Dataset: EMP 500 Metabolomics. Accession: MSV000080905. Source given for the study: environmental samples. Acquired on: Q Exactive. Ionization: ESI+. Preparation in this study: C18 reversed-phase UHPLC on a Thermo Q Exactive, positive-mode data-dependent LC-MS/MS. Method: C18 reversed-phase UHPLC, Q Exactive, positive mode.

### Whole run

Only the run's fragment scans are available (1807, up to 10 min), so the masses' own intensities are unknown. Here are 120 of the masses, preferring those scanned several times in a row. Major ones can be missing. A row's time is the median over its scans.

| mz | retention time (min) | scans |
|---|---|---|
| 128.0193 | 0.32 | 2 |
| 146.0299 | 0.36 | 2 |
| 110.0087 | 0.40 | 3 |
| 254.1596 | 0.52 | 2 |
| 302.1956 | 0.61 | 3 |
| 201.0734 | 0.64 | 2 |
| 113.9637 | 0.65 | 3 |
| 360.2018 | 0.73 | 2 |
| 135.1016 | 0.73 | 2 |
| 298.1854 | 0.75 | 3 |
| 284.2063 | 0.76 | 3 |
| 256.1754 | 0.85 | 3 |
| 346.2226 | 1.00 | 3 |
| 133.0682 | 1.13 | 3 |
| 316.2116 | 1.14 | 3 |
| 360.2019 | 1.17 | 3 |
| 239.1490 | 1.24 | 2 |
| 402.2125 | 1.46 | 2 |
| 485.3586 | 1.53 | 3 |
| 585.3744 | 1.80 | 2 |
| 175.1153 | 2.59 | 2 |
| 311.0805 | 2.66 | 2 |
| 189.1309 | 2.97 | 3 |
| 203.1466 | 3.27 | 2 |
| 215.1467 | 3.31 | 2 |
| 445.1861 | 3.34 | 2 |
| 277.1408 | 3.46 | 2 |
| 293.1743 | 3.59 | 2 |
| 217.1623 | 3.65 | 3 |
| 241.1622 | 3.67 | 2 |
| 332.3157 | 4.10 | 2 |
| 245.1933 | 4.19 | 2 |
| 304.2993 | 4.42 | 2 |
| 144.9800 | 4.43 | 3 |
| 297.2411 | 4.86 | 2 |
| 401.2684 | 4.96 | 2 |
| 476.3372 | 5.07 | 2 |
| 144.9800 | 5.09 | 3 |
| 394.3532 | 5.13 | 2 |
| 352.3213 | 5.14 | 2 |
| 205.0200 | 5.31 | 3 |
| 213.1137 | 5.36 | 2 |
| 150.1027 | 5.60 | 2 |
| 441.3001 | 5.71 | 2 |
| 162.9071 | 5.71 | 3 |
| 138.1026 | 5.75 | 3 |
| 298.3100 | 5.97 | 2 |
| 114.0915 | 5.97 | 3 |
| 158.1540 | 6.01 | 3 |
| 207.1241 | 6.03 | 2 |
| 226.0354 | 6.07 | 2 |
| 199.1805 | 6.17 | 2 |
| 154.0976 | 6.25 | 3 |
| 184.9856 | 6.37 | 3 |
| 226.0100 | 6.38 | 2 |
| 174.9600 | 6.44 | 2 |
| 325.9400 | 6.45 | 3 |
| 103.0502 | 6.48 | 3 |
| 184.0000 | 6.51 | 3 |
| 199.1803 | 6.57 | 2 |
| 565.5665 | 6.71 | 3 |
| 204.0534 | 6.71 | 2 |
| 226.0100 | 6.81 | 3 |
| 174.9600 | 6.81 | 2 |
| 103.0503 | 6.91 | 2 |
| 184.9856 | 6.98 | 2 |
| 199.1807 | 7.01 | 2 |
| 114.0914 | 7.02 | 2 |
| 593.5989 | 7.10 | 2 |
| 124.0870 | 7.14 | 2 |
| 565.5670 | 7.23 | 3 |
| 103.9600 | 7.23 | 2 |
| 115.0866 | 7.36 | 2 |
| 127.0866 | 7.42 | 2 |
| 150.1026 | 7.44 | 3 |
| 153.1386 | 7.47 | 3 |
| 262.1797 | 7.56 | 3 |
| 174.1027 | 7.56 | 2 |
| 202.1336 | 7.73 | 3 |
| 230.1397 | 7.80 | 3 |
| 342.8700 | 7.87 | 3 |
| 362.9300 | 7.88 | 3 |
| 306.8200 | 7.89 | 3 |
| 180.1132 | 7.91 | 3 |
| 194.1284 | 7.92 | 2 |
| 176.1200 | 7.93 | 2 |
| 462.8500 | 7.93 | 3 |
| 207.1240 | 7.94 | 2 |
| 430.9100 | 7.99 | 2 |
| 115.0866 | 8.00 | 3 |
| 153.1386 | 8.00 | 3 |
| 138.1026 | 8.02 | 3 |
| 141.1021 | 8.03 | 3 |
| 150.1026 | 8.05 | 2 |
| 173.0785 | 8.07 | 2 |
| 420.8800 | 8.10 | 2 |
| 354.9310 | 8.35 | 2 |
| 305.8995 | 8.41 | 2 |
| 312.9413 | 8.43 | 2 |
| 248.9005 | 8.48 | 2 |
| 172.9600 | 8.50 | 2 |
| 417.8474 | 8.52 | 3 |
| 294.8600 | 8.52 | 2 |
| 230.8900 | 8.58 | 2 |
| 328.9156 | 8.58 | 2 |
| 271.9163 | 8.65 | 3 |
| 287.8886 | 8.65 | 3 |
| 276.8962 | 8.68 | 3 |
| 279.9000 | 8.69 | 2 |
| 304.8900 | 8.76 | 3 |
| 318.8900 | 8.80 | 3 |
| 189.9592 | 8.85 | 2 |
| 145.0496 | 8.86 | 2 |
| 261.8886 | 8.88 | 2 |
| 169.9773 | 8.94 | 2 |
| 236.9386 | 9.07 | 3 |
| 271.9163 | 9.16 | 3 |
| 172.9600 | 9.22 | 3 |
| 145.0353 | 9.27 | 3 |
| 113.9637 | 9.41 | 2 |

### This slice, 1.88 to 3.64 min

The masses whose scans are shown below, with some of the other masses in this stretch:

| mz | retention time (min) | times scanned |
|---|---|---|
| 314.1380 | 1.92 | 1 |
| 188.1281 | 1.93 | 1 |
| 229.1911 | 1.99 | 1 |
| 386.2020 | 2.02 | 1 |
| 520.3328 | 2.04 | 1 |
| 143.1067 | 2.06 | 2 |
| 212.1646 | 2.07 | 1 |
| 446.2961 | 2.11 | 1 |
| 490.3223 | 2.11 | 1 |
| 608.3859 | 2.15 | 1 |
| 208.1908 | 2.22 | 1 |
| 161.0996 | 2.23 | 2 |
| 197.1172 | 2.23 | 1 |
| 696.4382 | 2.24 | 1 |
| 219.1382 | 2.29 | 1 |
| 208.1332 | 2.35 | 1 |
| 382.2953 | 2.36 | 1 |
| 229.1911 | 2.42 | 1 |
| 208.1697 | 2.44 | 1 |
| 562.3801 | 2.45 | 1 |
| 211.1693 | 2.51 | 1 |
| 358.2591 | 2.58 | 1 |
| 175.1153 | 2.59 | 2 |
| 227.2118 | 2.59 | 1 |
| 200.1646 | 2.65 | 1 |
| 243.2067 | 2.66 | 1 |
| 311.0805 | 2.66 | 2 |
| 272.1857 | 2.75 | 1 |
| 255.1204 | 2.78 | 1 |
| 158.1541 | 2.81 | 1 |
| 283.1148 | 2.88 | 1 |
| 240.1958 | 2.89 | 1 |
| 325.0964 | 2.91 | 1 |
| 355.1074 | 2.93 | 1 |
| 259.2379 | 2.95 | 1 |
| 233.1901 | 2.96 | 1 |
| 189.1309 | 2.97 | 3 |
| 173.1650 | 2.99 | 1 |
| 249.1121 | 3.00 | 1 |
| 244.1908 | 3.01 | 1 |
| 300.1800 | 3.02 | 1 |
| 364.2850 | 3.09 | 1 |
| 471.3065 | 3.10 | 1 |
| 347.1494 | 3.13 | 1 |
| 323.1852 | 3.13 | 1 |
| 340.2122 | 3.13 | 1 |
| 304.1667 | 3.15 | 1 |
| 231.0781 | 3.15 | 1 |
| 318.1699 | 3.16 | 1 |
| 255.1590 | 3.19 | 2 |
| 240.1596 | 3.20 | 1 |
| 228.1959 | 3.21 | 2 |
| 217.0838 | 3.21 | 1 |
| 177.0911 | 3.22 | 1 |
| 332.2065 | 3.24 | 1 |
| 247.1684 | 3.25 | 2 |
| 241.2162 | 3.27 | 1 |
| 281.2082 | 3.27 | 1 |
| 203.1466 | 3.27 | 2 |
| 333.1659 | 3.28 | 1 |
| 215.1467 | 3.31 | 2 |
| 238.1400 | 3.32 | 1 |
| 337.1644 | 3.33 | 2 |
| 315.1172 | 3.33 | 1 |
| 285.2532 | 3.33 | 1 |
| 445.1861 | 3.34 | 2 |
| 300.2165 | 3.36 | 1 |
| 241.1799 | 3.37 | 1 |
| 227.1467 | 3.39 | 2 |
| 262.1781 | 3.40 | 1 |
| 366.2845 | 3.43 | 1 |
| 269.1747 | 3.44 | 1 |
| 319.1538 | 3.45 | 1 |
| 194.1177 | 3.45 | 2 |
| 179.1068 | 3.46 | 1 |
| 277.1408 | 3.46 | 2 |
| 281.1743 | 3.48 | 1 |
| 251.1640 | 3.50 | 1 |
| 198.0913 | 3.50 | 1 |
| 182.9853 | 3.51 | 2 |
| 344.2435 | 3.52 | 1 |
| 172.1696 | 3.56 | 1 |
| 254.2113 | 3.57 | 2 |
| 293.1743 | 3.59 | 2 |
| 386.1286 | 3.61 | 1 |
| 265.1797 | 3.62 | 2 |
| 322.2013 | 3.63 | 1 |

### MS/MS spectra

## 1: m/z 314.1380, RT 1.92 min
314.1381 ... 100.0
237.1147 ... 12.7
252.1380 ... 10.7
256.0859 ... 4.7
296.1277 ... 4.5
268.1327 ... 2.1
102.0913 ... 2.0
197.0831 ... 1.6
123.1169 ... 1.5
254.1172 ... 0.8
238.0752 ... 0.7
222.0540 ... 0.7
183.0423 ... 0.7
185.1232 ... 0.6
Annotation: Tentative composition C18H20NO4+.
Annotated peaks:
m/z 102.0913 C5H12NO+
m/z 123.1169 C9H15+
m/z 197.0831 C13H11NO+•
m/z 237.1147 C16H15NO+•
m/z 252.1380 C17H18NO+
m/z 254.1172 C16H16NO2+
m/z 268.1327 C17H18NO2+
m/z 296.1277 C18H18NO3+
m/z 314.1381 precursor
Structure candidates for C18H19NO4 [M+H]+, most likely first:
CC(C)=C(C(=O)O)C(=Cc1c(C)n(C)c2ccccc12)C(=O)O 0.17
not listed 0.83

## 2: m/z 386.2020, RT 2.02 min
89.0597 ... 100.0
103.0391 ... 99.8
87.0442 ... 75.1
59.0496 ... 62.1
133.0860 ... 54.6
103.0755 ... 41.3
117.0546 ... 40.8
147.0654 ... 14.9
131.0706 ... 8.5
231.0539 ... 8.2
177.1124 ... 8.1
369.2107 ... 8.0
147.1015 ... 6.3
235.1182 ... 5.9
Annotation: Likely magnesium adduct ion: MgC17H32NO7+.

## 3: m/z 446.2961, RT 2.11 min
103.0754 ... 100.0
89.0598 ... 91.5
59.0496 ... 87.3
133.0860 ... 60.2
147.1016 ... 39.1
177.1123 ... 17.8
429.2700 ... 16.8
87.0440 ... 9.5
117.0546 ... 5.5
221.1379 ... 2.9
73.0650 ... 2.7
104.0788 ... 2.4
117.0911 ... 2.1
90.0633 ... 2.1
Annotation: Likely nonaethylene glycol monomethyl ether, COCCOCCOCCOCCOCCOCCOCCOCCOCCO (C19H40O10, [M+NH4]+).
Annotated peaks:
m/z 59.0496 C3H7O+
m/z 87.0440 C4H7O2+
m/z 89.0598 C4H9O2+
m/z 103.0754 C5H11O2+ (*CCOCCOC)
m/z 117.0546 C5H9O3+
m/z 133.0860 C6H13O3+
m/z 147.1016 C7H15O3+ (*CCOCCOCCOC)
m/z 177.1123 C8H17O4+
m/z 429.2700 C19H41O10+
Structure candidates for C19H40O10 [M+NH4]+, most likely first:
nonaethylene glycol monomethyl ether, COCCOCCOCCOCCOCCOCCOCCOCCOCCO 0.74
not listed 0.26

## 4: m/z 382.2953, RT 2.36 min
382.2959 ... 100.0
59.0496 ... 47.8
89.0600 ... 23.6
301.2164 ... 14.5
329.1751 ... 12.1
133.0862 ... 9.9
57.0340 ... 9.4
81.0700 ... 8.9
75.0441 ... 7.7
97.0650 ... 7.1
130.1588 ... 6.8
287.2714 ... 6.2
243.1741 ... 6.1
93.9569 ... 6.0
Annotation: Tentative composition C22H40NO4+.
Annotated peaks:
m/z 57.0340 C3H5O+
m/z 59.0496 C3H7O+
m/z 75.0441 C3H7O2+
m/z 81.0700 C6H9+
m/z 97.0650 C6H9O+
m/z 130.1588 C8H20N+
m/z 301.2164 C20H29O2+
m/z 382.2959 precursor

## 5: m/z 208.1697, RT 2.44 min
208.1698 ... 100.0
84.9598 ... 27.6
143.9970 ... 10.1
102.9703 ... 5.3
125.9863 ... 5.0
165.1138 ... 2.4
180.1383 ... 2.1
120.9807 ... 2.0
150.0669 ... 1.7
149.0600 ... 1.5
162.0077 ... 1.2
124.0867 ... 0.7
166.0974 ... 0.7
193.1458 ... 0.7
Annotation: Tentative composition C13H22NO+. Another ion of the same compound would help confirm this.

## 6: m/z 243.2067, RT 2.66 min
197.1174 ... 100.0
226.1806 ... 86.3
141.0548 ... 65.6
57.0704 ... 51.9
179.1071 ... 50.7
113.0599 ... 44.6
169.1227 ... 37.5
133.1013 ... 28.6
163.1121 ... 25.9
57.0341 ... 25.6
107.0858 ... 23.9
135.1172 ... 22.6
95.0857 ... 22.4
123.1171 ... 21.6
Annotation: C13H27N2O2+; most likely C13H26N2O2 as [M+H]+. No structure assigned. This scan alone may not settle the call.
Annotated peaks:
m/z 57.0341 C3H5O+
m/z 57.0704 C4H9+
m/z 95.0857 C7H11+
m/z 107.0858 C8H11+
m/z 113.0599 C6H9O2+
m/z 123.1171 C9H15+
m/z 133.1013 C10H13+
m/z 135.1172 C10H15+
m/z 169.1227 C10H17O2+
m/z 226.1806 C13H24NO2+
Structure candidates for C13H26N2O2 [M+H]+, most likely first:
tridecanediamide, NC(=O)CCCCCCCCCCCC(N)=O 0.35
not listed 0.65

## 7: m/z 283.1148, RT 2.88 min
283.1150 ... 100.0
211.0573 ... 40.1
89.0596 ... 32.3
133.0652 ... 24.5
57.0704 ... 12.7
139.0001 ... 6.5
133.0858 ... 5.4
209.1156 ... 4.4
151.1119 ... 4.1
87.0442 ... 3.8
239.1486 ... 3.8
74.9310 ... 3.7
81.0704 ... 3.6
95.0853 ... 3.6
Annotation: Tentative composition C12H20NaO6+.
Annotated peaks:
m/z 57.0704 C4H9+
m/z 81.0704 C6H9+
m/z 87.0442 C4H7O2+
m/z 89.0596 C4H9O2+
m/z 95.0853 C7H11+
m/z 133.0652 C9H9O+
m/z 133.0858 C6H13O3+
m/z 139.0001 C4H4NaO4+
m/z 151.1119 C10H15O+
m/z 209.1156 C10H18NaO3+
m/z 211.0573 C8H12NaO5+
m/z 283.1150 precursor

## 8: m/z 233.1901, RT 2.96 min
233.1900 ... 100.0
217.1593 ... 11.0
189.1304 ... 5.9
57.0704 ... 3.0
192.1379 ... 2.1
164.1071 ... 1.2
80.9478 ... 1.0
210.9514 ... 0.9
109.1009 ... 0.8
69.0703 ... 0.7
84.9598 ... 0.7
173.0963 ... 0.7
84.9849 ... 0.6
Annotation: Tentative composition C16H25O+.
Annotated peaks:
m/z 57.0704 C4H9+
m/z 69.0703 C5H9+
m/z 109.1009 C8H13+
m/z 217.1593 C15H21O+
m/z 233.1900 precursor

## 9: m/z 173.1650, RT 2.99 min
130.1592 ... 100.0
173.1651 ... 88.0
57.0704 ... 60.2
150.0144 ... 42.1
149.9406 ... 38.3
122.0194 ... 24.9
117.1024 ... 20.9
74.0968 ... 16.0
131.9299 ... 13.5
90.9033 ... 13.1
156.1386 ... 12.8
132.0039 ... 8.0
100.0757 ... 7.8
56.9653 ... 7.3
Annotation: [M+H]+ of C9H20N2O; a weak lead is 1,1-dibutylurea, CCCCN(CCCC)C(N)=O or something close to it.
Annotated peaks:
m/z 57.0704 C4H9+
m/z 74.0968 C4H12N+
m/z 100.0757 C5H10NO+
m/z 117.1024 C5H13N2O+
m/z 130.1592 C8H20N+
m/z 156.1386 C9H18NO+
m/z 173.1651 precursor
Structure candidates for C9H20N2O [M+H]+, most likely first:
1,1-dibutylurea, CCCCN(CCCC)C(N)=O 0.23
not listed 0.77

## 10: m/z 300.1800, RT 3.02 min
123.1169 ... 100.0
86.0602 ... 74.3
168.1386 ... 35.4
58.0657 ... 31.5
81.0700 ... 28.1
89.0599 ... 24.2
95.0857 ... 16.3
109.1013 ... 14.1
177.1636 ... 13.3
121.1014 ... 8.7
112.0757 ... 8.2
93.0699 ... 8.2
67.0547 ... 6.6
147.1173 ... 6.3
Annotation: Tentative composition C15H26NO5+.
Annotated peaks:
m/z 58.0657 C3H8N+
m/z 67.0547 C5H7+
m/z 81.0700 C6H9+
m/z 86.0602 C4H8NO+
m/z 89.0599 C4H9O2+
m/z 93.0699 C7H9+
m/z 95.0857 C7H11+
m/z 109.1013 C8H13+
m/z 112.0757 C6H10NO+
m/z 121.1014 C9H13+
m/z 123.1169 C9H15+
m/z 147.1173 C11H15+
m/z 168.1386 C10H18NO+
m/z 177.1636 C13H21+

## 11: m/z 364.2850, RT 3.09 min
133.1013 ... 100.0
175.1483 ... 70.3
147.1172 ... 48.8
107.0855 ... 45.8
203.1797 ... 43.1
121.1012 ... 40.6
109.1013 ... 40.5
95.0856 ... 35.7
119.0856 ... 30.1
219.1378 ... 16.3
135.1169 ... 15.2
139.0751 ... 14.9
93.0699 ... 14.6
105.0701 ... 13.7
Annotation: C22H38NO3+; most likely C22H34O3 as [M+NH4]+. No structure assigned.
Annotated peaks:
m/z 93.0699 C7H9+
m/z 95.0856 C7H11+
m/z 105.0701 C8H9+
m/z 107.0855 C8H11+
m/z 109.1013 C8H13+
m/z 119.0856 C9H11+
m/z 121.1012 C9H13+
m/z 133.1013 C10H13+
m/z 135.1169 C10H15+
m/z 139.0751 C8H11O2+
m/z 147.1172 C11H15+
m/z 175.1483 C13H19+
m/z 203.1797 C15H23+
m/z 219.1378 C14H19O2+

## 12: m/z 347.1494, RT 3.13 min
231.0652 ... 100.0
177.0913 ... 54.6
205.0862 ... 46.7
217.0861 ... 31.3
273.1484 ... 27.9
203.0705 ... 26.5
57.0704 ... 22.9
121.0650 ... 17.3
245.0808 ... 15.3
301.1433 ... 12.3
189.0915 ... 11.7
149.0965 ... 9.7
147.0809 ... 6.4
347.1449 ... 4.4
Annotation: Composition C19H23O6+; not identified further.
Annotated peaks:
m/z 57.0704 C4H9+
m/z 121.0650 C8H9O+
m/z 147.0809 C10H11O+
m/z 149.0965 C10H13O+
m/z 177.0913 C11H13O2+
m/z 189.0915 C12H13O2+
m/z 203.0705 C12H11O3+
m/z 205.0862 C12H13O3+
m/z 217.0861 C13H13O3+
m/z 231.0652 C13H11O4+
m/z 245.0808 C14H13O4+
m/z 273.1484 C17H21O3+
m/z 301.1433 C18H21O4+

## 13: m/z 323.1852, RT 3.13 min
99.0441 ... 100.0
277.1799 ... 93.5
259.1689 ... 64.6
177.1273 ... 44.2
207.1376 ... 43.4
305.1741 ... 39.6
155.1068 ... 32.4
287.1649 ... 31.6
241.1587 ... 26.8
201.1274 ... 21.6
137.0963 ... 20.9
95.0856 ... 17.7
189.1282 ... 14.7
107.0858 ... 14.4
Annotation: Composition C18H27O5+; not identified further.
Annotated peaks:
m/z 95.0856 C7H11+
m/z 99.0441 C5H7O2+
m/z 107.0858 C8H11+
m/z 137.0963 C9H13O+
m/z 155.1068 C9H15O2+
m/z 177.1273 C12H17O+
m/z 189.1282 C13H17O+
m/z 201.1274 C14H17O+
m/z 207.1376 C13H19O2+
m/z 241.1587 C17H21O+
m/z 259.1689 C17H23O2+
m/z 277.1799 C17H25O3+
m/z 287.1649 C18H23O3+
m/z 305.1741 C18H25O4+

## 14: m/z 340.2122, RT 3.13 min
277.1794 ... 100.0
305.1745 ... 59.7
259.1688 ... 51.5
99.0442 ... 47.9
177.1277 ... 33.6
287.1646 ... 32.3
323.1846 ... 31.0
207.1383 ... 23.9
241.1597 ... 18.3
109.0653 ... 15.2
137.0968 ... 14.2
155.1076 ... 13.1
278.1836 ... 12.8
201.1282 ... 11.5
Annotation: C18H30NO5+; most likely C18H26O5 as [M+NH4]+. No structure assigned.
Annotated peaks:
m/z 99.0442 C5H7O2+
m/z 109.0653 C7H9O+
m/z 137.0968 C9H13O+
m/z 155.1076 C9H15O2+
m/z 177.1277 C12H17O+
m/z 207.1383 C13H19O2+
m/z 241.1597 C17H21O+
m/z 259.1688 C17H23O2+
m/z 277.1794 C17H25O3+
m/z 287.1646 C18H23O3+
m/z 305.1745 C18H25O4+
m/z 323.1846 C18H27O5+

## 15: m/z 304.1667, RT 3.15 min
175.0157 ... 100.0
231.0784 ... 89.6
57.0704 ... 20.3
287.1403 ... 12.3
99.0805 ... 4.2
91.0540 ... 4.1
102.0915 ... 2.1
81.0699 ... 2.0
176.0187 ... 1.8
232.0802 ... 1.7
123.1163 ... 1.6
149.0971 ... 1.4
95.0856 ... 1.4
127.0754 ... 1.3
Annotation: C14H27NO4P+; most likely C14H23O4P as [M+NH4]+. No structure assigned.
Annotated peaks:
m/z 57.0704 C4H9+
m/z 91.0540 C7H7+
m/z 99.0805 C6H11O+
m/z 175.0157 C6H8O4P+
m/z 231.0784 C10H16O4P+
m/z 287.1403 C14H24O4P+
Structure candidates for C14H23O4P [M+NH4]+, most likely first:
dibutyl phenyl phosphate, CCCCOP(=O)(OCCCC)Oc1ccccc1 0.10
(2,4-ditert-butylphenyl) dihydrogen phosphate, CC(C)(C)c1ccc(OP(=O)(O)O)c(C(C)(C)C)c1 0.09
(3,5-ditert-butylphenyl) dihydrogen phosphate, CC(C)(C)c1cc(OP(=O)(O)O)cc(C(C)(C)C)c1 0.05
not listed 0.76

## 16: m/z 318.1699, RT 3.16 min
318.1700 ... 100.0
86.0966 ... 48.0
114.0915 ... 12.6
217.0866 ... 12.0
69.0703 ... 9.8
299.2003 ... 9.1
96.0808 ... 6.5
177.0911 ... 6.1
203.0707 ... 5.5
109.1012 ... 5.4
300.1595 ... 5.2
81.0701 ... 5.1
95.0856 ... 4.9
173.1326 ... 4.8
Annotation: Composition C18H24NO4+; not identified further.
Annotated peaks:
m/z 69.0703 C5H9+
m/z 81.0701 C6H9+
m/z 86.0966 C5H12N+
m/z 95.0856 C7H11+
m/z 96.0808 C6H10N+
m/z 109.1012 C8H13+
m/z 114.0915 C6H12NO+
m/z 173.1326 C13H17+
m/z 177.0911 C11H13O2+
m/z 203.0707 C12H11O3+
m/z 217.0866 C13H13O3+
m/z 300.1595 C18H22NO3+
m/z 318.1700 precursor

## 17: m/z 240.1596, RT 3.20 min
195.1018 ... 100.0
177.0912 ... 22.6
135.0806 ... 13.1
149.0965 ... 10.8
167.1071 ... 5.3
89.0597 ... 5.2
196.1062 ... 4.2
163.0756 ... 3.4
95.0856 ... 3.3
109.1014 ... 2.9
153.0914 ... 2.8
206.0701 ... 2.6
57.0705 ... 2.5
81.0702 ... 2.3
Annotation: C13H22NO3+; most likely C13H18O3 as [M+NH4]+. No structure assigned.
Annotated peaks:
m/z 135.0806 C9H11O+
m/z 149.0965 C10H13O+
m/z 167.1071 C10H15O2+
m/z 177.0912 C11H13O2+
m/z 195.1018 C11H15O3+

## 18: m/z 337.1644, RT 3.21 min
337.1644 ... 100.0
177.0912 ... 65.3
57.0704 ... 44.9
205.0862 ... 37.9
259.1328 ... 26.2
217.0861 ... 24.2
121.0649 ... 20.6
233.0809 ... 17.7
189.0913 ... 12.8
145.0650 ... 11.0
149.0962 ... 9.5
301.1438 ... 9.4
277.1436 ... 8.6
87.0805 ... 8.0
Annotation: C18H25O6+; most likely C18H24O6 as [M+H]+. No structure assigned.
Annotated peaks:
m/z 57.0704 C4H9+
m/z 87.0805 C5H11O+
m/z 121.0649 C8H9O+
m/z 145.0650 C10H9O+
m/z 149.0962 C10H13O+
m/z 177.0912 C11H13O2+
m/z 189.0913 C12H13O2+
m/z 205.0862 C12H13O3+
m/z 217.0861 C13H13O3+
m/z 233.0809 C13H13O4+
m/z 259.1328 C16H19O3+
m/z 277.1436 C16H21O4+
m/z 301.1438 C18H21O4+
m/z 337.1644 precursor

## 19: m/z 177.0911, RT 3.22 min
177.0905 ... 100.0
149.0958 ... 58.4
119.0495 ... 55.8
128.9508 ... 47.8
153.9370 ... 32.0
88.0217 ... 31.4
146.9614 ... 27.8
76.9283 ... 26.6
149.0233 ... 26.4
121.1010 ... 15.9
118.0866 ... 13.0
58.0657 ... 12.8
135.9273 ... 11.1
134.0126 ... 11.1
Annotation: Composition C11H13O2+; not identified further.

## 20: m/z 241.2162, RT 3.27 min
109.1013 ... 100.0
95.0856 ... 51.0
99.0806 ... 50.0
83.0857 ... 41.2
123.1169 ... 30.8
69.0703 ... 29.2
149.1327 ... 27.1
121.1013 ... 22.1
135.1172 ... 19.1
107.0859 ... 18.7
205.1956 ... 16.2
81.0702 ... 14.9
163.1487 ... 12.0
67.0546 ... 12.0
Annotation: C15H29O2+; most likely C15H28O2 as [M+H]+. No structure assigned.
Annotated peaks:
m/z 67.0546 C5H7+
m/z 69.0703 C5H9+
m/z 81.0702 C6H9+
m/z 83.0857 C6H11+
m/z 95.0856 C7H11+
m/z 99.0806 C6H11O+
m/z 107.0859 C8H11+
m/z 109.1013 C8H13+
m/z 121.1013 C9H13+
m/z 123.1169 C9H15+
m/z 163.1487 C12H19+
m/z 205.1956 C15H25+

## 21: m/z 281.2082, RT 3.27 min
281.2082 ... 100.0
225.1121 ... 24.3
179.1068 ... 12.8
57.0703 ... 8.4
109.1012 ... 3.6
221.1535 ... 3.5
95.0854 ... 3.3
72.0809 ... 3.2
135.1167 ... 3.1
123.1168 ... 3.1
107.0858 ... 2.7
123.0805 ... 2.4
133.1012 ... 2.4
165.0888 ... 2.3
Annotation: By mass alone: 72.0809 C4H10N+, 57.0703 C4H9+.

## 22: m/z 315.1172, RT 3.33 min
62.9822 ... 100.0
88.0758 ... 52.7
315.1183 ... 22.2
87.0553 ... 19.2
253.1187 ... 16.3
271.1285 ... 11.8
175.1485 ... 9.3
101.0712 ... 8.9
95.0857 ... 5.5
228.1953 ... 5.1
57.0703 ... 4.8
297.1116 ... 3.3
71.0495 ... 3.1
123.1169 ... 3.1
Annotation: Neutral losses: CO2 to 271.1285. By mass alone: 101.0712 C4H9N2O+, 95.0857 C7H11+, 88.0758 C4H10NO+, 87.0553 C3H7N2O+.

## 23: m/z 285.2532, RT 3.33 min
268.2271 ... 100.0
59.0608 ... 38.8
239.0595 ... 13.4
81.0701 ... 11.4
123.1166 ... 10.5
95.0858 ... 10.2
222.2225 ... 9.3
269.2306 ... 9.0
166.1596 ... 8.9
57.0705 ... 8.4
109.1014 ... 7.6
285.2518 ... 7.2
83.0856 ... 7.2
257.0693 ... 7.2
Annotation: Composition C16H33N2O2+; not identified further.
Annotated peaks:
m/z 57.0705 C4H9+
m/z 59.0608 C2H7N2+
m/z 81.0701 C6H9+
m/z 83.0856 C6H11+
m/z 95.0858 C7H11+
m/z 109.1014 C8H13+
m/z 123.1166 C9H15+
m/z 166.1596 C11H20N+
m/z 222.2225 C15H28N+
m/z 268.2271 C16H30NO2+
m/z 285.2518 precursor
Structure candidates for C16H29NO2 [M+NH4]+, most likely first:
15-cyanopentadecanoic acid, N#CCCCCCCCCCCCCCCC(=O)O 0.18
not listed 0.82

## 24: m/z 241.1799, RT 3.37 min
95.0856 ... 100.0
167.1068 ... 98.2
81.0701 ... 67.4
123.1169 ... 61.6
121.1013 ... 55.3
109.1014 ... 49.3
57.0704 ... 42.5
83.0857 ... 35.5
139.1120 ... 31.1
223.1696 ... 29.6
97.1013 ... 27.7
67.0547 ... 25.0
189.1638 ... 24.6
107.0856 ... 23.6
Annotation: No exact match. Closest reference: FA 14:1 ([M+H]+ 227.2006), shifted by +13.9793 (+O -H2). Ion C14H25O3+, neutral C14H24O3. The formula is firmer than the structure.
Annotated peaks:
m/z 57.0704 C4H9+
m/z 67.0547 C5H7+
m/z 81.0701 C6H9+
m/z 83.0857 C6H11+
m/z 95.0856 C7H11+
m/z 97.1013 C7H13+
m/z 107.0856 C8H11+
m/z 109.1014 C8H13+
m/z 121.1013 C9H13+
m/z 123.1169 C9H15+
m/z 139.1120 C9H15O+
m/z 167.1068 C10H15O2+
m/z 223.1696 C14H23O2+

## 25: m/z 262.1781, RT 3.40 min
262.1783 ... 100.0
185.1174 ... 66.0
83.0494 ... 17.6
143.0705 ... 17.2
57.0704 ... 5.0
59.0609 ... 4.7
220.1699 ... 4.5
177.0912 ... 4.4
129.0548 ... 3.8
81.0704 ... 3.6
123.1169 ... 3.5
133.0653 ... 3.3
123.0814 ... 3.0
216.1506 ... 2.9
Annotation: Composition C14H25NNaO2+; not identified further. Another ion of the same compound would help confirm this.
Annotated peaks:
m/z 57.0704 C4H9+
m/z 81.0704 C6H9+
m/z 83.0494 C5H7O+
m/z 123.0814 C8H11O+
m/z 123.1169 C9H15+
m/z 133.0653 C9H9O+
m/z 220.1699 C14H22NO+
m/z 262.1783 precursor

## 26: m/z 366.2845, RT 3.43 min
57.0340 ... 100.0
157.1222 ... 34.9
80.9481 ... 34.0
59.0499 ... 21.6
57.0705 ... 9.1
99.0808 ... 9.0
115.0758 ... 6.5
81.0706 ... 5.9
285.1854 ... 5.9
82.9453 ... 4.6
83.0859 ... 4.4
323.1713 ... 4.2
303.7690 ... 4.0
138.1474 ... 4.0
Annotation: C18H40NO6+; most likely C18H36O6 as [M+NH4]+. No structure assigned.
Annotated peaks:
m/z 57.0340 C3H5O+
m/z 57.0705 C4H9+
m/z 59.0499 C3H7O+
m/z 81.0706 C6H9+
m/z 83.0859 C6H11+
m/z 99.0808 C6H11O+
m/z 115.0758 C6H11O2+
m/z 157.1222 C9H17O2+
Structure candidates for C18H36O6 [M+NH4]+, most likely first:
C=CCOCC(C)OCC(C)OCC(C)OCC(C)OCC(C)O 0.38
C=CCOC(C)COC(C)COC(C)COC(C)COC(C)CO 0.17
CC1COC(C)COC(C)COC(C)COC(C)COC(C)CO1 0.16
not listed 0.29

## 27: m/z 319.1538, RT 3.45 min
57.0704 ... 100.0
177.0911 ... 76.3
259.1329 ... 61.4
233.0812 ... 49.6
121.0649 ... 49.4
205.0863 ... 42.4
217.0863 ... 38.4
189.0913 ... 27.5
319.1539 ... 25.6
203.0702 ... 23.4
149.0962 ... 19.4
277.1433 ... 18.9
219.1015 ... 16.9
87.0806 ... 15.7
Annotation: Composition C18H23O5+; not identified further.
Annotated peaks:
m/z 57.0704 C4H9+
m/z 87.0806 C5H11O+
m/z 121.0649 C8H9O+
m/z 149.0962 C10H13O+
m/z 177.0911 C11H13O2+
m/z 189.0913 C12H13O2+
m/z 203.0702 C12H11O3+
m/z 205.0863 C12H13O3+
m/z 217.0863 C13H13O3+
m/z 219.1015 C13H15O3+
m/z 233.0812 C13H13O4+
m/z 259.1329 C16H19O3+
m/z 277.1433 C16H21O4+
m/z 319.1539 precursor

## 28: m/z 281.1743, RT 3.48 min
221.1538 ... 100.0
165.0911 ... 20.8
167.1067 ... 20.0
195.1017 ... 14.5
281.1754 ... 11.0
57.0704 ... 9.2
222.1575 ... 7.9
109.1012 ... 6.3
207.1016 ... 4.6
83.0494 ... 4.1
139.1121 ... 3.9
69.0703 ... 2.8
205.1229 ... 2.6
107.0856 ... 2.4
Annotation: Composition C16H25O4+; not identified further.
Annotated peaks:
m/z 57.0704 C4H9+
m/z 83.0494 C5H7O+
m/z 109.1012 C8H13+
m/z 165.0911 C10H13O2+
m/z 167.1067 C10H15O2+
m/z 195.1017 C11H15O3+
m/z 207.1016 C12H15O3+
m/z 221.1538 C14H21O2+
m/z 281.1754 precursor

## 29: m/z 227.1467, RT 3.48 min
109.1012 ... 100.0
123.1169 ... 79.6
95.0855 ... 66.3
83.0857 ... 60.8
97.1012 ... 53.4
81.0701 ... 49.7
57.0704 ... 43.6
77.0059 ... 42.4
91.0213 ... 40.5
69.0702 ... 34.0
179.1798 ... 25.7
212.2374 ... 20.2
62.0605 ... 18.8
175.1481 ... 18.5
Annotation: Tentative composition C13H23OS+.
Annotated peaks:
m/z 57.0704 C4H9+
m/z 69.0702 C5H9+
m/z 77.0059 C2H5OS+
m/z 81.0701 C6H9+
m/z 83.0857 C6H11+
m/z 91.0213 C3H7OS+
m/z 95.0855 C7H11+
m/z 97.1012 C7H13+
m/z 109.1012 C8H13+
m/z 123.1169 C9H15+
m/z 175.1481 C13H19+
m/z 179.1798 C13H23+
Structure candidates for C13H22OS [M+H]+, most likely first:
4-sulfanyl-4-(2,6,6-trimethylcyclohexen-1-yl)butan-2-one, CC(=O)CC(S)C1=C(C)CCCC1(C)C 0.19
CC1=CCC(CC(=O)SC(C)C)C1(C)C 0.11
6-(butylsulfanylmethylidene)-2,2-dimethylcyclohexan-1-one, CCCCSC=C1CCCC(C)(C)C1=O 0.04
not listed 0.66

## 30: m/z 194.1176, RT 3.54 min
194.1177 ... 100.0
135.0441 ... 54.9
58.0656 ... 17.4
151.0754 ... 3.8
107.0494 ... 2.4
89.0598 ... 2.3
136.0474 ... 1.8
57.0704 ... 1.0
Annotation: C11H16NO2+; most likely C11H16NO2 as [M]+. No structure assigned.
Annotated peaks:
m/z 58.0656 C3H8N+
m/z 107.0494 C7H7O+
m/z 135.0441 C8H7O2+
m/z 151.0754 C9H11O2+
m/z 194.1177 precursor
Structure candidates for C11H16NO2 [M]+, most likely first:
(4-carboxyphenyl)methyl-trimethylazanium, C[N+](C)(C)Cc1ccc(C(=O)O)cc1 0.57
(3-carboxyphenyl)methyl-trimethylazanium, C[N+](C)(C)Cc1cccc(C(=O)O)c1 0.06
not listed 0.37

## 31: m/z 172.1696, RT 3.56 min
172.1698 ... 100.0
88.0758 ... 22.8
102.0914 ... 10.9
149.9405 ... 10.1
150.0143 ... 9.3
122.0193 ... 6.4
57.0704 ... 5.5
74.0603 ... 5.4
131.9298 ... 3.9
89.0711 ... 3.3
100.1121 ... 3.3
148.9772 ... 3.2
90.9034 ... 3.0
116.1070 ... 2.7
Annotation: C10H22NO+; most likely C10H21NO as [M+H]+. No structure assigned.
Annotated peaks:
m/z 57.0704 C4H9+
m/z 74.0603 C3H8NO+
m/z 88.0758 C4H10NO+
m/z 100.1121 C6H14N+
m/z 102.0914 C5H12NO+
m/z 116.1070 C6H14NO+
m/z 172.1698 precursor
Structure candidates for C10H21NO [M+H]+, most likely first:
Decanamide, CCCCCCCCCC(N)=O 0.48
not listed 0.52

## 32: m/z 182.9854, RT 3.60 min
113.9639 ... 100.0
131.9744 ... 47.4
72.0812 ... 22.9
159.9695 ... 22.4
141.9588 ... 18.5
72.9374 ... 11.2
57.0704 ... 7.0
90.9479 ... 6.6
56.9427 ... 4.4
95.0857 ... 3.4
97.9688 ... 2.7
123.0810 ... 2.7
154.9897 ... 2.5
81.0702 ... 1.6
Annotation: Likely inorganic or metal-containing ion.

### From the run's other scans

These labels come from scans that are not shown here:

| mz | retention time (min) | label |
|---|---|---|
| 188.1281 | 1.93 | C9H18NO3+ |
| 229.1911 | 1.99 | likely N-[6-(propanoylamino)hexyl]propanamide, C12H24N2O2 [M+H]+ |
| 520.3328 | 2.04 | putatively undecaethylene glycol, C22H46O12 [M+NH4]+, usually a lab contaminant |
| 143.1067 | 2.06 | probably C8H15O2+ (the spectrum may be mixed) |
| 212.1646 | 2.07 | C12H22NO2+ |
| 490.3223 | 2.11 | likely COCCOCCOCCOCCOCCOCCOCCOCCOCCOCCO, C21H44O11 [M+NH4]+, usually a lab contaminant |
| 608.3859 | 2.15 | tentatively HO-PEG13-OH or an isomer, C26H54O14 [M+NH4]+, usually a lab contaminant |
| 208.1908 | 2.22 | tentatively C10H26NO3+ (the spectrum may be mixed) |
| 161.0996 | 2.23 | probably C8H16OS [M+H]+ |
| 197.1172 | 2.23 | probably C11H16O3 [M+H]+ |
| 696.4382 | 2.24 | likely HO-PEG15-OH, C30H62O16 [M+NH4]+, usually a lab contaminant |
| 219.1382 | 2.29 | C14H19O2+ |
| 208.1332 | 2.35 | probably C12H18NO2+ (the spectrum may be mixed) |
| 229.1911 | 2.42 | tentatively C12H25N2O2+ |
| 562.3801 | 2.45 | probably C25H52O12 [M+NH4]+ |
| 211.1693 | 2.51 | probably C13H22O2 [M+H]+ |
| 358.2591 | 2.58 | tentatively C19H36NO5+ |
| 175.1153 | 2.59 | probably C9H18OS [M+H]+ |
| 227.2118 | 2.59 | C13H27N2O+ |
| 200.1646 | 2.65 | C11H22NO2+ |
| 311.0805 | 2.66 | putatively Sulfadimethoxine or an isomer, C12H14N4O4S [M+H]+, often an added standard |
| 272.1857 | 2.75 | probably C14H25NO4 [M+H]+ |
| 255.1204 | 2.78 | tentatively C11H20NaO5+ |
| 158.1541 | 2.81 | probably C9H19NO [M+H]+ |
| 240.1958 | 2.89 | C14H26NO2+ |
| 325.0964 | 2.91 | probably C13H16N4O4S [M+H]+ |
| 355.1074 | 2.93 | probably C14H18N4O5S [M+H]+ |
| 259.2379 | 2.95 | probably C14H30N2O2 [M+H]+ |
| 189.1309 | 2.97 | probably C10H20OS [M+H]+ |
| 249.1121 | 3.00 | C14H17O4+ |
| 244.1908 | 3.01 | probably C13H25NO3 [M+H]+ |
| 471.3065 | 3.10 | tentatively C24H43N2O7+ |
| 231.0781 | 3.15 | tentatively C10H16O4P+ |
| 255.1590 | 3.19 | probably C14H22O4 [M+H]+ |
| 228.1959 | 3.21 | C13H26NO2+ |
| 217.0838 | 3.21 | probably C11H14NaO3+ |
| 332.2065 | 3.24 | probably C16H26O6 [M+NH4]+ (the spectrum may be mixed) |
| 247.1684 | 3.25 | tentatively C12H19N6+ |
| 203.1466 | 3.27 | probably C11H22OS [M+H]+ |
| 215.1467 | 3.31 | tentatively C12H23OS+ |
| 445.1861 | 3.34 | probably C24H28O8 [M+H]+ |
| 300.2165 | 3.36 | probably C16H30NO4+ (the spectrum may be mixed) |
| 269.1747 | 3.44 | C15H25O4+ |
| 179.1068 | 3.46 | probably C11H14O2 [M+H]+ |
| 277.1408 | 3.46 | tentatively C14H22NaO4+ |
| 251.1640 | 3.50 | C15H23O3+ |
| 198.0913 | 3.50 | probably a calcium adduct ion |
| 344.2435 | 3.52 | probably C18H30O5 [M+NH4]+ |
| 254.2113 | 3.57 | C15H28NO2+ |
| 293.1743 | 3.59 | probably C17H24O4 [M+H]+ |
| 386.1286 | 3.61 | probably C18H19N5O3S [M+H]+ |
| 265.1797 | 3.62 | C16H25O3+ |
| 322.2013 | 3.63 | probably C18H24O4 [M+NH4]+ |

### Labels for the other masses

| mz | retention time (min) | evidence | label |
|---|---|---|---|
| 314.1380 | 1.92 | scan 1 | tentatively C18H20NO4+ |
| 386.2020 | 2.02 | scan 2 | probably a magnesium adduct ion |
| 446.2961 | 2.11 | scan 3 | likely nonaethylene glycol monomethyl ether, C19H40O10 [M+NH4]+, usually a lab contaminant |
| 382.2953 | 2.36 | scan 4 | tentatively C22H40NO4+ |
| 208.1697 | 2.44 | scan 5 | tentatively C13H22NO+ |
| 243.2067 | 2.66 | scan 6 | probably C13H26N2O2 [M+H]+ |
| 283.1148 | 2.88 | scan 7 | tentatively C12H20NaO6+ |
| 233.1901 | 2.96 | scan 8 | tentatively C16H25O+ |
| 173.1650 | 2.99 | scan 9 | tentatively 1,1-dibutylurea or an isomer, C9H20N2O [M+H]+ |
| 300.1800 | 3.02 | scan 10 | tentatively C15H26NO5+ |
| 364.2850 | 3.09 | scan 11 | probably C22H34O3 [M+NH4]+ |
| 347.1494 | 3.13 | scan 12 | C19H23O6+ |
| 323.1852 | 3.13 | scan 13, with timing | probably [M+H]+ of the molecule that gives 340.2122 (C18H26O5) |
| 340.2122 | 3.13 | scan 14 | probably C18H26O5 [M+NH4]+ |
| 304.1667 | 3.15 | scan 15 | probably C14H23O4P [M+NH4]+ |
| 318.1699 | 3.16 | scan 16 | C18H24NO4+ |
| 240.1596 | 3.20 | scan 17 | probably C13H18O3 [M+NH4]+ |
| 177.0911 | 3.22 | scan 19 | probably C11H13O2+ |
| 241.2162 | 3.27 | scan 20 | probably C15H28O2 [M+H]+ |
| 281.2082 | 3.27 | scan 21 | unknown |
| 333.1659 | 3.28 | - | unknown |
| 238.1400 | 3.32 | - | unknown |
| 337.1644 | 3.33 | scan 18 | probably C18H24O6 [M+H]+ |
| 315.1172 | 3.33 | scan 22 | unknown |
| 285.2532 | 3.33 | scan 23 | C16H33N2O2+ |
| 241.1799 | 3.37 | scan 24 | probably C14H24O3 [M+H]+ |
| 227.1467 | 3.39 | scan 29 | tentatively C13H23OS+ |
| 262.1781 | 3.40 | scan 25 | probably C14H25NNaO2+ |
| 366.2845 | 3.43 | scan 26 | probably C18H36O6 [M+NH4]+ |
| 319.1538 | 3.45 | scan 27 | C18H23O5+ |
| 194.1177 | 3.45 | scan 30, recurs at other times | probably C11H16NO2 [M]+ (perhaps background, or a peak's tail) |
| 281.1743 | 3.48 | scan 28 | C16H25O4+ |
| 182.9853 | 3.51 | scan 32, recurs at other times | probably an inorganic or metal-containing ion (perhaps background, or a peak's tail) |
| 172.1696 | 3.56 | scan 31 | probably C10H21NO [M+H]+ |

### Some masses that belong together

- At 3.13 min, 2 masses probably come from one molecule, C18H26O5: 340.2122 [M+NH4]+ and 323.1852 [M+H]+.